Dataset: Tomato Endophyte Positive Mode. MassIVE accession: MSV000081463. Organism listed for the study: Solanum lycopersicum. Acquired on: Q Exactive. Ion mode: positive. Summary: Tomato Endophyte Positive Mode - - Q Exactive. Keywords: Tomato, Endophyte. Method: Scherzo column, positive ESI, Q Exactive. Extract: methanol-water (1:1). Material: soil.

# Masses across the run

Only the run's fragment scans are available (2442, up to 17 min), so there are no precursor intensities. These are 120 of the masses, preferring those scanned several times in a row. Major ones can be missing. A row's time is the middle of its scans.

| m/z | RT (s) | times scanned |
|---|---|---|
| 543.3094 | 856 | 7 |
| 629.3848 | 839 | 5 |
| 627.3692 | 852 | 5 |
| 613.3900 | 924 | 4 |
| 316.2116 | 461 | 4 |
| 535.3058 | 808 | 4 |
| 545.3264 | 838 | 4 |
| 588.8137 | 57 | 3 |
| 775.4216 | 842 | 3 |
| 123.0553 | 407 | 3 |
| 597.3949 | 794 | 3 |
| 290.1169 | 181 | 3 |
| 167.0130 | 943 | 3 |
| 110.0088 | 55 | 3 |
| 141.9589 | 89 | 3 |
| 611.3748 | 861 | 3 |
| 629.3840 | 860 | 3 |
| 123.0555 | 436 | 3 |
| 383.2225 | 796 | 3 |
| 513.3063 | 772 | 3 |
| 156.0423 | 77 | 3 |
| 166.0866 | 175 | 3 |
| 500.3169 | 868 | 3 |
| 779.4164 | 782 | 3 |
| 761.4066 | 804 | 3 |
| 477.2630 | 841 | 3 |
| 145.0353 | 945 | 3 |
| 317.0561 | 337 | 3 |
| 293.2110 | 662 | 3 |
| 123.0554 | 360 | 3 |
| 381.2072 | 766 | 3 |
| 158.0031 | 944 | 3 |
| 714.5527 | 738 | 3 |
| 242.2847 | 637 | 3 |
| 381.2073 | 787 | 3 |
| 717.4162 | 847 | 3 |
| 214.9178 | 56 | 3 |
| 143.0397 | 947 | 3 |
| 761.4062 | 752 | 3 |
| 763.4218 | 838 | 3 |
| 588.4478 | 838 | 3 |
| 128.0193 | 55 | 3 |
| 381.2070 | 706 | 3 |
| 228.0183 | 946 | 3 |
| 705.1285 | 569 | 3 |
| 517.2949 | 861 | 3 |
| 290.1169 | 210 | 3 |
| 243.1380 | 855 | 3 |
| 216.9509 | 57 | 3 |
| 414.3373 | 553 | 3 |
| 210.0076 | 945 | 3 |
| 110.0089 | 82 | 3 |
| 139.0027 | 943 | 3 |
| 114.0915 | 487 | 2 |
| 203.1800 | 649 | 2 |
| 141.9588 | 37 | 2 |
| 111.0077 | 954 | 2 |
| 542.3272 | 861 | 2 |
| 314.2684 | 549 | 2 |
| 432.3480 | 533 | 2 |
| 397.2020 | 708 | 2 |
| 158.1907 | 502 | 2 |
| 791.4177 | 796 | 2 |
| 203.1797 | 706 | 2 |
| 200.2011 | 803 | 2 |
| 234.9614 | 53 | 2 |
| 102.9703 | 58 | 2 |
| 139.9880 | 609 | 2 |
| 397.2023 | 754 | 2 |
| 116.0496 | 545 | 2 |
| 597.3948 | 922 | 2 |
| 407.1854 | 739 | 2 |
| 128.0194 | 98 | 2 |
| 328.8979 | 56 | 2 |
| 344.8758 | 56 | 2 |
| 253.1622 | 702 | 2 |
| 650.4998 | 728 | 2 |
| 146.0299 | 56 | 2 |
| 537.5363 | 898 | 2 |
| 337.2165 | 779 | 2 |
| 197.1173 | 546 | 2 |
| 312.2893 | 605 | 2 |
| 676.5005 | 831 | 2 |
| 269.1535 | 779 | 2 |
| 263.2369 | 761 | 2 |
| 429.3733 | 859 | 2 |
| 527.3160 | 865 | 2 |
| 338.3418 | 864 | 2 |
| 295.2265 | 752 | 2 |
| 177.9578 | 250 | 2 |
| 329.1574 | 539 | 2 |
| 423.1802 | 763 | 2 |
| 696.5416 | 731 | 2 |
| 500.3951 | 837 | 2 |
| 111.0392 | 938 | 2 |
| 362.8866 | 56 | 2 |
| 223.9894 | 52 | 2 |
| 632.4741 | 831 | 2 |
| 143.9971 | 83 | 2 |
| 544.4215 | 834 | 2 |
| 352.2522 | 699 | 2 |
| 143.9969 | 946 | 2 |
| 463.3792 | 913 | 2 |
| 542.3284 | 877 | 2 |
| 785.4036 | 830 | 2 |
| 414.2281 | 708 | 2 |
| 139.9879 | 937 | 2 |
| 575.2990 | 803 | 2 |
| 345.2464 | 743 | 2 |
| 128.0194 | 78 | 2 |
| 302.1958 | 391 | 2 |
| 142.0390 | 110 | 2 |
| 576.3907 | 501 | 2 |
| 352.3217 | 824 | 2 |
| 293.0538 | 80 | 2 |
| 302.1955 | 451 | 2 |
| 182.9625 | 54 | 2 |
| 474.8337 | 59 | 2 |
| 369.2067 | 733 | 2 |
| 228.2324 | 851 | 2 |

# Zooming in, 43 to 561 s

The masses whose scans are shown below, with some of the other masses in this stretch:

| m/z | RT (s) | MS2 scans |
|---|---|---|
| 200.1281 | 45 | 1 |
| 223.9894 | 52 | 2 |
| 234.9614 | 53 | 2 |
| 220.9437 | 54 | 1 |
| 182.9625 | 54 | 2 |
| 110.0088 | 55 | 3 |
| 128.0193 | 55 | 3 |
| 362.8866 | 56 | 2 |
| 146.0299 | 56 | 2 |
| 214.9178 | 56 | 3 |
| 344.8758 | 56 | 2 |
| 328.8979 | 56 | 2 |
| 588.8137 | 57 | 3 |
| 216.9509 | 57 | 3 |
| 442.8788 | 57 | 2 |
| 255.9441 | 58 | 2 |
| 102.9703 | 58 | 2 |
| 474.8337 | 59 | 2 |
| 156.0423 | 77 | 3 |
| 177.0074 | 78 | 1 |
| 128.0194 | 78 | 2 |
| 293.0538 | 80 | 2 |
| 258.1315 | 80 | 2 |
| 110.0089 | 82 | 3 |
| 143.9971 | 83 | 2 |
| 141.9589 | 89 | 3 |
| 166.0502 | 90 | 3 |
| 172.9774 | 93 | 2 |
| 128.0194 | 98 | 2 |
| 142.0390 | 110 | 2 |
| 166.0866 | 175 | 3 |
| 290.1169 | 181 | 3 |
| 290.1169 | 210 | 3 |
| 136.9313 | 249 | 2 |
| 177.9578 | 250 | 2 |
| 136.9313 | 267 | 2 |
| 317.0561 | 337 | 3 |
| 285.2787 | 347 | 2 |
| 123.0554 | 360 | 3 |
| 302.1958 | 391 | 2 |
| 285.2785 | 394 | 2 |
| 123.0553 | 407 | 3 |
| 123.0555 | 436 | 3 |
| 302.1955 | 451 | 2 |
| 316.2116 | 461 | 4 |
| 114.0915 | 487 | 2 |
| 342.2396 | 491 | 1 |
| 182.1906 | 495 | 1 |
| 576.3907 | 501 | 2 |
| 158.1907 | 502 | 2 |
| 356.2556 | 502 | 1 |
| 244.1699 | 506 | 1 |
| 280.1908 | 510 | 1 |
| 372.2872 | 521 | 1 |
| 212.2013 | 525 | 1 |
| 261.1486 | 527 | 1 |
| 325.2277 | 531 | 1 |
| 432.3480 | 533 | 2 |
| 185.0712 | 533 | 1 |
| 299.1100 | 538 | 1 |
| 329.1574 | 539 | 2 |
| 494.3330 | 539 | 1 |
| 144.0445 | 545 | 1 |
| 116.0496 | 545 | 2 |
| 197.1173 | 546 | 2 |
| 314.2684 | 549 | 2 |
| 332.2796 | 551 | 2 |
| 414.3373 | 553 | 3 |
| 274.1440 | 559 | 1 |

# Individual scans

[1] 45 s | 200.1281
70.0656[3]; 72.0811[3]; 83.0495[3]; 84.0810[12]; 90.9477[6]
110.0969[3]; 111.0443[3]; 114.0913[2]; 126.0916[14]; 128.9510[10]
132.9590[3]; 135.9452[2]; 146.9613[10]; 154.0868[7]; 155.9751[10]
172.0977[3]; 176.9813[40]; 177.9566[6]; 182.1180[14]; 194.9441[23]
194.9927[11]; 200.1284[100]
The ion is C10H18NO3+.

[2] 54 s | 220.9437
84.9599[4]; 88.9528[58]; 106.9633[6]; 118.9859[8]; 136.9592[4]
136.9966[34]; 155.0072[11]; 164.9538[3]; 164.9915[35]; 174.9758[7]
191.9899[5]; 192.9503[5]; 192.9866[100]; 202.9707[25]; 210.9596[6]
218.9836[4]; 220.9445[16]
Reads as inorganic or metal-containing ion. Confidence 0.65.

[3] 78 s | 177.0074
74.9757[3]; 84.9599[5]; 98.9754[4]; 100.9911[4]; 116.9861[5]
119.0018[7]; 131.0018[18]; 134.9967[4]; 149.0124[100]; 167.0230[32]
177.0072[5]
Reads as metal adduct ion. Confidence 0.97.

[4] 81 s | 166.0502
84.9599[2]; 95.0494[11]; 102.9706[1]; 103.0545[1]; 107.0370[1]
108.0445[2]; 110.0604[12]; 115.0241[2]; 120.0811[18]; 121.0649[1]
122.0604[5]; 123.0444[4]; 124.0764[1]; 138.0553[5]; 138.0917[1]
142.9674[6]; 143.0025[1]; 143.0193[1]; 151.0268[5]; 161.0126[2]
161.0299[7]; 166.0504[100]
Ion C8H8NO3+, likely [M+H]+ of C8H7NO3; structure open. Confidence 0.85.
Possible structures for C8H7NO3 [M+H]+ (probability):
  Coixol, COc1ccc2nc(O)oc2c1, p=0.44
  5-methoxy-3H-1,3-benzoxazol-2-one, COc1ccc2oc(=O)[nH]c2c1, p=0.11
  none of these, p=0.45
Annotated peaks:
  95.0494 C6H7O+ (C2HNO2 lost)
  108.0445 C6H6NO+ (C2H2O2 lost)
  110.0604 C6H8NO+ (C2O2 lost)
  122.0604 C7H8NO+ (CO2 lost)
  123.0444 C7H7O2+ (HNCO lost)
  138.0553 C7H8NO2+ (CO lost)
  151.0268 C7H5NO3+•
  166.0504 precursor

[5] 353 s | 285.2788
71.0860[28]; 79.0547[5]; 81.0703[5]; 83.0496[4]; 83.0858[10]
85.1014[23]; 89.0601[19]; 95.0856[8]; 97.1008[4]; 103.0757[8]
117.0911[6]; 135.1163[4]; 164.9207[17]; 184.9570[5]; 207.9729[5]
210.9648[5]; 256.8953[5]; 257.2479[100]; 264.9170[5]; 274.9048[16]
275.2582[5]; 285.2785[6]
[M+H]+ of C18H36O2; probably ethyl hexadecanoate, CCCCCCCCCCCCCCCC(=O)OCC or a near isomer. Confidence 0.72. Class: Fatty Acyls.
Annotated peaks:
  71.0860 C5H11+
  79.0547 C6H7+
  81.0703 C6H9+
  83.0496 C5H7O+
  83.0858 C6H11+
  85.1014 C6H13+
  95.0856 C7H11+
  97.1008 C7H13+
  103.0757 C5H11O2+
  117.0911 C6H13O2+
  135.1163 C10H15+
  257.2479 C16H33O2+ (C2H4 lost)
  285.2785 precursor

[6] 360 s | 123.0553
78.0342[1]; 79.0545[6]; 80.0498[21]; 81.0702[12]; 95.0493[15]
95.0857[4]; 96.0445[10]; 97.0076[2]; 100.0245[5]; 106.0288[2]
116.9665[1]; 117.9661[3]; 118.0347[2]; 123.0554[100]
[M+H]+ of C6H6N2O; a weak lead is Nicotinamide, NC(=O)c1cccnc1 or something close to it.

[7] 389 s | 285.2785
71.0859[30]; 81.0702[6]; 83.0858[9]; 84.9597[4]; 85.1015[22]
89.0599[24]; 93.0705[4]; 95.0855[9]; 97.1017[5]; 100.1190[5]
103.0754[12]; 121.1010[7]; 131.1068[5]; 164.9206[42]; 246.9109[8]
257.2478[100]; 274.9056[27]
[M+H]+ of C18H36O2; probably ethyl hexadecanoate, CCCCCCCCCCCCCCCC(=O)OCC or a near isomer. Confidence 0.72. Class: Fatty Acyls.
Annotated peaks:
  71.0859 C5H11+
  81.0702 C6H9+
  83.0858 C6H11+
  85.1015 C6H13+
  93.0705 C7H9+
  95.0855 C7H11+
  97.1017 C7H13+
  103.0754 C5H11O2+
  121.1010 C9H13+
  131.1068 C7H15O2+
  257.2478 C16H33O2+ (C2H4 lost)

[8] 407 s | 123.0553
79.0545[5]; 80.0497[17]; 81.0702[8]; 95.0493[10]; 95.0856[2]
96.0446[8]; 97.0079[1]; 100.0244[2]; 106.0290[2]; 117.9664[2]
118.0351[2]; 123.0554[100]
[M+H]+ of C6H6N2O; a weak lead is Nicotinamide, NC(=O)c1cccnc1 or something close to it.

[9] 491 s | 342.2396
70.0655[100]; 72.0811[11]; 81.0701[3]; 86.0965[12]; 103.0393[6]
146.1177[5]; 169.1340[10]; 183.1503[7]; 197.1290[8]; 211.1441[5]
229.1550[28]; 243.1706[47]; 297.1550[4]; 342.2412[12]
Ion C17H32N3O4+, likely [M+H]+ of C17H31N3O4; structure open. Confidence 0.99.
Annotated peaks:
  70.0655 C4H8N+
  72.0811 C4H10N+
  86.0965 C5H12N+
  103.0393 C4H7O3+
  146.1177 C7H16NO2+
  169.1340 C9H17N2O+
  183.1503 C10H19N2O+
  197.1290 C10H17N2O2+
  211.1441 C11H19N2O2+
  229.1550 C11H21N2O3+
  243.1706 C12H23N2O3+ (C5H9NO lost)
  342.2412 precursor

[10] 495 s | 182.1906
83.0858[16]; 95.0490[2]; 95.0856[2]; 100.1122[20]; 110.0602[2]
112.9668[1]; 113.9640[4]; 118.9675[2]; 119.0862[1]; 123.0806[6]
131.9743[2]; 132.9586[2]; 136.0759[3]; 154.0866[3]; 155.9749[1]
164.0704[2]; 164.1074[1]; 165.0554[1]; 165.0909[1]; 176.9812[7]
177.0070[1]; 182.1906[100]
The ion is C12H24N+. Confidence 1.00. Class: Organonitrogen compounds.
Annotated peaks:
  83.0858 C6H11+ (C6H13N lost)
  95.0856 C7H11+ (C5H13N lost)
  100.1122 C6H14N+ (C6H10 lost)
  182.1906 precursor

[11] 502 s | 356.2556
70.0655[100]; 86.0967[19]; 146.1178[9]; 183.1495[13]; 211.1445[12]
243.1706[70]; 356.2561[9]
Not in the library, but it fragments like diprotin A (CCC(C)C(N)C(=O)N1CCCC1C(=O)NC(C(=O)O)C(C)CC) offset by +14.0157 = +CH2. Formula C18H33N3O4, [M+H]+. Probably one more CH2 (methylated form or homolog); the site is not known.
Annotated peaks:
  70.0655 C4H8N+
  86.0967 C5H12N+
  146.1178 C7H16NO2+
  183.1495 C10H19N2O+
  211.1445 C11H19N2O2+
  243.1706 C12H23N2O3+
  356.2561 precursor

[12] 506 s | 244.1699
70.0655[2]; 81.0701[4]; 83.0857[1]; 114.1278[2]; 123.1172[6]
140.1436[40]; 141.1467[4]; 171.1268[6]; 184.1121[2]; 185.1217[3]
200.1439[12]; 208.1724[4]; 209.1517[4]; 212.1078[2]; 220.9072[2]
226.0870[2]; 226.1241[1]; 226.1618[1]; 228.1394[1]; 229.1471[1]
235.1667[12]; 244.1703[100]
The ion is C16H22NO+. Confidence 0.94.
Annotated peaks:
  70.0655 C4H8N+
  81.0701 C6H9+
  114.1278 C7H16N+
  123.1172 C9H15+
  140.1436 C9H18N+
  184.1121 C13H14N+ (C3H8O lost)
  200.1439 C14H18N+ (C2H4O lost)
  244.1703 precursor

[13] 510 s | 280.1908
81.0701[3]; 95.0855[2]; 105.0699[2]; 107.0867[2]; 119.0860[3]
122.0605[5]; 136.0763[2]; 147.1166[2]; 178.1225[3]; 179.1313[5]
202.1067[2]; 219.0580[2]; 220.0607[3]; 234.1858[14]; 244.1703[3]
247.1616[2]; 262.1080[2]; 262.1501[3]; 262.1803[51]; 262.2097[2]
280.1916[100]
Ion C16H26NO3+, likely [M+H]+ of C16H25NO3; structure open. Confidence 0.95.
Annotated peaks:
  81.0701 C6H9+
  119.0860 C9H11+
  122.0605 C7H8NO+
  136.0763 C8H10NO+
  178.1225 C11H16NO+
  179.1313 C11H17NO+•
  234.1858 C15H24NO+ (CH2O2 lost)
  244.1703 C16H22NO+ (2 H2O lost)
  262.1803 C16H24NO2+ (H2O lost)
  280.1916 precursor

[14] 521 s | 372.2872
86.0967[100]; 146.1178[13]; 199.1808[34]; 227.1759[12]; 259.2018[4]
Ion C19H38N3O4+, likely [M+H]+ of C19H37N3O4; structure open. This scan alone may not settle the call. Confidence 0.71.
Annotated peaks:
  86.0967 C5H12N+
  146.1178 C7H16NO2+
  199.1808 C11H23N2O+
  227.1759 C12H23N2O2+

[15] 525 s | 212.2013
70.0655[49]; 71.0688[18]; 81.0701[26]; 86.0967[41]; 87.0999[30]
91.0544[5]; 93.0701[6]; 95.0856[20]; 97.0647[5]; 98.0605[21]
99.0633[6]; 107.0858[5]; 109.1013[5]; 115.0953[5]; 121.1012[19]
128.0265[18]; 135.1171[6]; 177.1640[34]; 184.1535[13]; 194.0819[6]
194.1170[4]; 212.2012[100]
Tentative composition C13H26NO+. Confidence 0.80.
Annotated peaks:
  70.0655 C4H8N+
  81.0701 C6H9+
  86.0967 C5H12N+
  91.0544 C7H7+
  93.0701 C7H9+
  95.0856 C7H11+
  97.0647 C6H9O+
  98.0605 C5H8NO+
  107.0858 C8H11+
  109.1013 C8H13+
  135.1171 C10H15+
  177.1640 C13H21+ (H2O + NH3 lost)
  212.2012 precursor

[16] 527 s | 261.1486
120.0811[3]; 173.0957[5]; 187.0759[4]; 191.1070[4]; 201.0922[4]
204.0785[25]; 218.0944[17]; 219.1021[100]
The ion is C16H21O3+. Confidence 1.00.
Annotated peaks:
  173.0957 C12H13O+ (C4H8O2 lost)
  191.1070 C12H15O2+ (C4H6O lost)
  201.0922 C13H13O2+ (C3H8O lost)
  204.0785 C12H12O3+•
  218.0944 C13H14O3+•
  219.1021 C13H15O3+ (C3H6 lost)

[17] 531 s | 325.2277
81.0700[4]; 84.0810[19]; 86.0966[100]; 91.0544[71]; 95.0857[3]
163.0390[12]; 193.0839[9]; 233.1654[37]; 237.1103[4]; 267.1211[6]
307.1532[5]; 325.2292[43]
Likely Denatonium, CC[N+](CC)(CC(=O)Nc1c(C)cccc1C)Cc1ccccc1 (C21H29N2O, [M]+). Confidence 0.87. Class: Carboxylic acids and derivatives.
Possible structures for C21H29N2O [M]+ (probability):
  Denatonium, CC[N+](CC)(CC(=O)Nc1c(C)cccc1C)Cc1ccccc1, p=0.87
  none of these, p=0.13
Annotated peaks:
  84.0810 C5H10N+
  86.0966 C5H12N+
  91.0544 C7H7+ benzyl/tropylium
  233.1654 C14H21N2O+ (C7H8 lost)
  325.2292 precursor

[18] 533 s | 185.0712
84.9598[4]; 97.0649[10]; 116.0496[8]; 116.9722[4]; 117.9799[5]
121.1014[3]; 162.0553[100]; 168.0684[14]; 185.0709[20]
By mass alone: 116.0496 C8H6N+, 97.0649 C6H9O+.

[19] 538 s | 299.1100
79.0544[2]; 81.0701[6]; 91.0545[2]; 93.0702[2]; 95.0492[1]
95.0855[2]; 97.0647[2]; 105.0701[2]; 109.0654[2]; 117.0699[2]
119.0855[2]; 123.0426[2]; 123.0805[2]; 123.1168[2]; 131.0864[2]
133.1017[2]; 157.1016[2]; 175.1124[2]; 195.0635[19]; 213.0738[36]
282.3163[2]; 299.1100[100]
Ion C12H20NaO7+, likely [M+Na]+ of C12H20O7; structure open. Confidence 0.96.
Annotated peaks:
  79.0544 C6H7+
  81.0701 C6H9+
  91.0545 C7H7+
  93.0702 C7H9+
  95.0492 C6H7O+
  95.0855 C7H11+
  97.0647 C6H9O+
  105.0701 C8H9+
  109.0654 C7H9O+
  117.0699 C9H9+
  119.0855 C9H11+
  123.0426 C5H8NaO2+
  123.0805 C8H11O+
  123.1168 C9H15+
  131.0864 C10H11+
  133.1017 C10H13+
  157.1016 C12H13+
  195.0635 C8H12NaO4+
  213.0738 C8H14NaO5+ (C4H6O2 lost)
  299.1100 precursor

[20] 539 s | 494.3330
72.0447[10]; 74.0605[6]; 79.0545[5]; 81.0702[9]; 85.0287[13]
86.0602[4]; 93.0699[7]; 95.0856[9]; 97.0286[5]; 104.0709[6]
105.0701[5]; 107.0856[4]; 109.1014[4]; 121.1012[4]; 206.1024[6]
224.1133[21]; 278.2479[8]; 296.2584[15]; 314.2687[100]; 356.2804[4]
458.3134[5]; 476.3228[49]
Ion C24H48NO9+, likely [M+H]+ of C24H47NO9; structure open. Confidence 0.70.
Annotated peaks:
  72.0447 C3H6NO+
  74.0605 C3H8NO+
  79.0545 C6H7+
  81.0702 C6H9+
  85.0287 C4H5O2+
  93.0699 C7H9+
  95.0856 C7H11+
  97.0286 C5H5O2+
  104.0709 C4H10NO2+
  105.0701 C8H9+
  107.0856 C8H11+
  109.1014 C8H13+
  121.1012 C9H13+
  206.1024 C8H16NO5+
  224.1133 C8H18NO6+
  296.2584 C18H34NO2+
  314.2687 C18H36NO3+
  356.2804 C20H38NO4+
  458.3134 C24H44NO7+ (2 H2O lost)
  476.3228 C24H46NO8+ (H2O lost)

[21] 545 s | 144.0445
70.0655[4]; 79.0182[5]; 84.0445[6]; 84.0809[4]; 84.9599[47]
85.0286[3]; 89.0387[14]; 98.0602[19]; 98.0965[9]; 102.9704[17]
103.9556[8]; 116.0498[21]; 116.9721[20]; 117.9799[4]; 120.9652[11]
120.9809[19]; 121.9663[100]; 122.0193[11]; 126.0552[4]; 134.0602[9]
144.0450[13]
The ion is C9H6NO+. Another ion of the same compound would help confirm this. Some main peaks are unassigned, so the spectrum may be mixed.

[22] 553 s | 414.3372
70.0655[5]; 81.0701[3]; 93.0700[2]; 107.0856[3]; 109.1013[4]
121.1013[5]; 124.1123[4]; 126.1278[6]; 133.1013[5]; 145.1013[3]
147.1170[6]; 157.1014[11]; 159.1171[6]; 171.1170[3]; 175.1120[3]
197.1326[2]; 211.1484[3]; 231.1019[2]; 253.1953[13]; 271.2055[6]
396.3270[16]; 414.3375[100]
Putatively Solasodine (C27H43NO2, [M+H]+): CC1CCC2(NC1)OC1CC3C4CC=C5CC(O)CCC5(C)C4CCC3(C)C1C2C. Compound class: Steroids and steroid derivatives.
Annotated peaks:
  70.0655 C4H8N+
  81.0701 C6H9+
  93.0700 C7H9+
  107.0856 C8H11+
  109.1013 C8H13+
  121.1013 C9H13+
  124.1123 C8H14N+
  126.1278 C8H16N+
  133.1013 C10H13+
  145.1013 C11H13+
  147.1170 C11H15+
  157.1014 C12H13+
  159.1171 C12H15+
  171.1170 C13H15+
  175.1120 C12H15O+
  197.1326 C15H17+
  211.1484 C16H19+
  253.1953 C19H25+
  271.2055 C19H27O+
  396.3270 C27H42NO+ (H2O lost)
  414.3375 precursor

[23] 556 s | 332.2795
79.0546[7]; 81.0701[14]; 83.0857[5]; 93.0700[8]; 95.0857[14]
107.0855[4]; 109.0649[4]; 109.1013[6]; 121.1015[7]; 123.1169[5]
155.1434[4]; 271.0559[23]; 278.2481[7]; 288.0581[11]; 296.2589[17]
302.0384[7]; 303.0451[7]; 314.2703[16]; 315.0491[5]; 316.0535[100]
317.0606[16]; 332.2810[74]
Ion C18H38NO4+, likely [M+H]+ of C18H37NO4; structure open.

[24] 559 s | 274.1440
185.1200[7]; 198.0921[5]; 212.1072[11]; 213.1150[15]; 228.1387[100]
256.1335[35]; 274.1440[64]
Ion C16H20NO3+, likely [M+H]+ of C16H19NO3; structure open. Confidence 0.94. Class: Quinolines and derivatives.
Possible structures for C16H19NO3 [M+H]+ (probability):
  Cc1c(CC(=O)O)c(=O)c2cccc(C(C)C)c2n1C, p=0.18
  Cc1[nH]c2ccc(C(C)(C)C)cc2c(=O)c1CC(=O)O (in silico), p=0.07
  Cc1ccc(C)c2c1cc(C(C)(C)C(=O)O)c(=O)n2C, p=0.05
  COc1ccc(C)c2cc(C)c(C(C)(C)C(=O)O)nc12, p=0.04
  none of these, p=0.66
Annotated peaks:
  198.0921 C13H12NO+ (C3H8O2 lost)
  212.1072 C14H14NO+ (C2H6O2 lost)
  213.1150 C14H15NO+•
  228.1387 C15H18NO+ (CH2O2 lost)
  256.1335 C16H18NO2+ (H2O lost)
  274.1440 precursor

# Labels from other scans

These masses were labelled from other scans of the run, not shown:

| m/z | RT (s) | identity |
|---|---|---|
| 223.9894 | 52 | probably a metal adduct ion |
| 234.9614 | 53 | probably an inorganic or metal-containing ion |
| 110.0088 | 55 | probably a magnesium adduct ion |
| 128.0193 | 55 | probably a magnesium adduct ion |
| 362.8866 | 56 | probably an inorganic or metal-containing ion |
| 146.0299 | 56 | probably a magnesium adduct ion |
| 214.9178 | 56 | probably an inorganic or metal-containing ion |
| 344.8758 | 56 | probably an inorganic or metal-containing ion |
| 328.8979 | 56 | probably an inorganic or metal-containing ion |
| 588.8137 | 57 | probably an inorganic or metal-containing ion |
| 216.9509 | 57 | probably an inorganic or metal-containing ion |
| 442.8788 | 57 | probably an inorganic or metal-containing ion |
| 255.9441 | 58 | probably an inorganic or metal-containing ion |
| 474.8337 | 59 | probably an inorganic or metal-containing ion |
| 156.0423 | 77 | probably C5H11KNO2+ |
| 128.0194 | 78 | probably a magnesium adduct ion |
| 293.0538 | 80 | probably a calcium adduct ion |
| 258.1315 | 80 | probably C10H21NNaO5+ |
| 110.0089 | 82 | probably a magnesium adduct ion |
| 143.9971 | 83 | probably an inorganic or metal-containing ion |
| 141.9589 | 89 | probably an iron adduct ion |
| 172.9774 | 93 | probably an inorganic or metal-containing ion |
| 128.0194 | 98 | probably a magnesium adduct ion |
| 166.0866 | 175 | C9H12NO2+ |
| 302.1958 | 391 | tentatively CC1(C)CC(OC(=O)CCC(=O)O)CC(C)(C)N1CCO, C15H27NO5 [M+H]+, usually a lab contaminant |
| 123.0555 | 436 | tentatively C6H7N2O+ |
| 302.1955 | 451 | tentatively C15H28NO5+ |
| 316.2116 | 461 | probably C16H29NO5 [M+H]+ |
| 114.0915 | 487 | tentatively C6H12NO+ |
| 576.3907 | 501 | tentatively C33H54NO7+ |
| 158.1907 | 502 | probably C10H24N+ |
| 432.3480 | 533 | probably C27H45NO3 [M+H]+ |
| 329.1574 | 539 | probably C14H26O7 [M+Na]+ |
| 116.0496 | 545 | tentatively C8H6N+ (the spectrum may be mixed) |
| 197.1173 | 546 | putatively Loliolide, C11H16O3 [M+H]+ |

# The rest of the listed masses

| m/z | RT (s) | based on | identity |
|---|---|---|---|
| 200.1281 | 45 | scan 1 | probably C10H18NO3+ |
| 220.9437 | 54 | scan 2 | probably an inorganic or metal-containing ion |
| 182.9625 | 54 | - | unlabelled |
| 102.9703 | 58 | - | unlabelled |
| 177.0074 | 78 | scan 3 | probably a metal adduct ion |
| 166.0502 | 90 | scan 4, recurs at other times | probably C8H7NO3 [M+H]+ (perhaps background, or a peak's tail) |
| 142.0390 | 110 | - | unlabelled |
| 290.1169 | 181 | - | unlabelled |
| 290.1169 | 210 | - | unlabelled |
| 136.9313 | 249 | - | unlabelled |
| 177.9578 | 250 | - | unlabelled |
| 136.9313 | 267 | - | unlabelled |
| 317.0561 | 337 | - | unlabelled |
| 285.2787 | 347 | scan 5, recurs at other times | likely ethyl hexadecanoate or an isomer, C18H36O2 [M+H]+ (perhaps background, or a peak's tail) |
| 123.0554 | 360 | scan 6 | tentatively Nicotinamide or an isomer, C6H6N2O [M+H]+ |
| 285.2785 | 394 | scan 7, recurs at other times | likely ethyl hexadecanoate or an isomer, C18H36O2 [M+H]+ (perhaps background, or a peak's tail) |
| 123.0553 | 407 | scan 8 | tentatively Nicotinamide or an isomer, C6H6N2O [M+H]+ |
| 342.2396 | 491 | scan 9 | probably C17H31N3O4 [M+H]+ |
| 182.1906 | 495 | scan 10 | C12H24N+ |
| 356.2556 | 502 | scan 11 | probably C18H33N3O4 [M+H]+ |
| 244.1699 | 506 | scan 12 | C16H22NO+ |
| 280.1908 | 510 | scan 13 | probably C16H25NO3 [M+H]+ |
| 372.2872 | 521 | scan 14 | probably C19H37N3O4 [M+H]+ |
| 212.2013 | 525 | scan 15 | tentatively C13H26NO+ |
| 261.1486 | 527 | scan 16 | C16H21O3+ |
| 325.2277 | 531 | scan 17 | likely Denatonium, C21H29N2O [M]+, usually a lab contaminant |
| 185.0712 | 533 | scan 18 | unlabelled |
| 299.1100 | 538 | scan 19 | probably C12H20O7 [M+Na]+ |
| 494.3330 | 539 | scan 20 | probably C24H47NO9 [M+H]+ |
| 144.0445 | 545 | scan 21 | probably C9H6NO+ (the spectrum may be mixed) |
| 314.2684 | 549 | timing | probably [M+H-H2O]+ of the molecule that gives 332.2796 (C18H37NO4) |
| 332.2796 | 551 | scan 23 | probably C18H37NO4 [M+H]+ |
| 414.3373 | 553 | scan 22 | putatively Solasodine, C27H43NO2 [M+H]+ |
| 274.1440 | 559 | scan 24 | probably C16H19NO3 [M+H]+ |

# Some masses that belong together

- At 551 s, 2 masses probably come from one molecule, C18H37NO4: 332.2796 [M+H]+ and 314.2684 [M+H-H2O]+.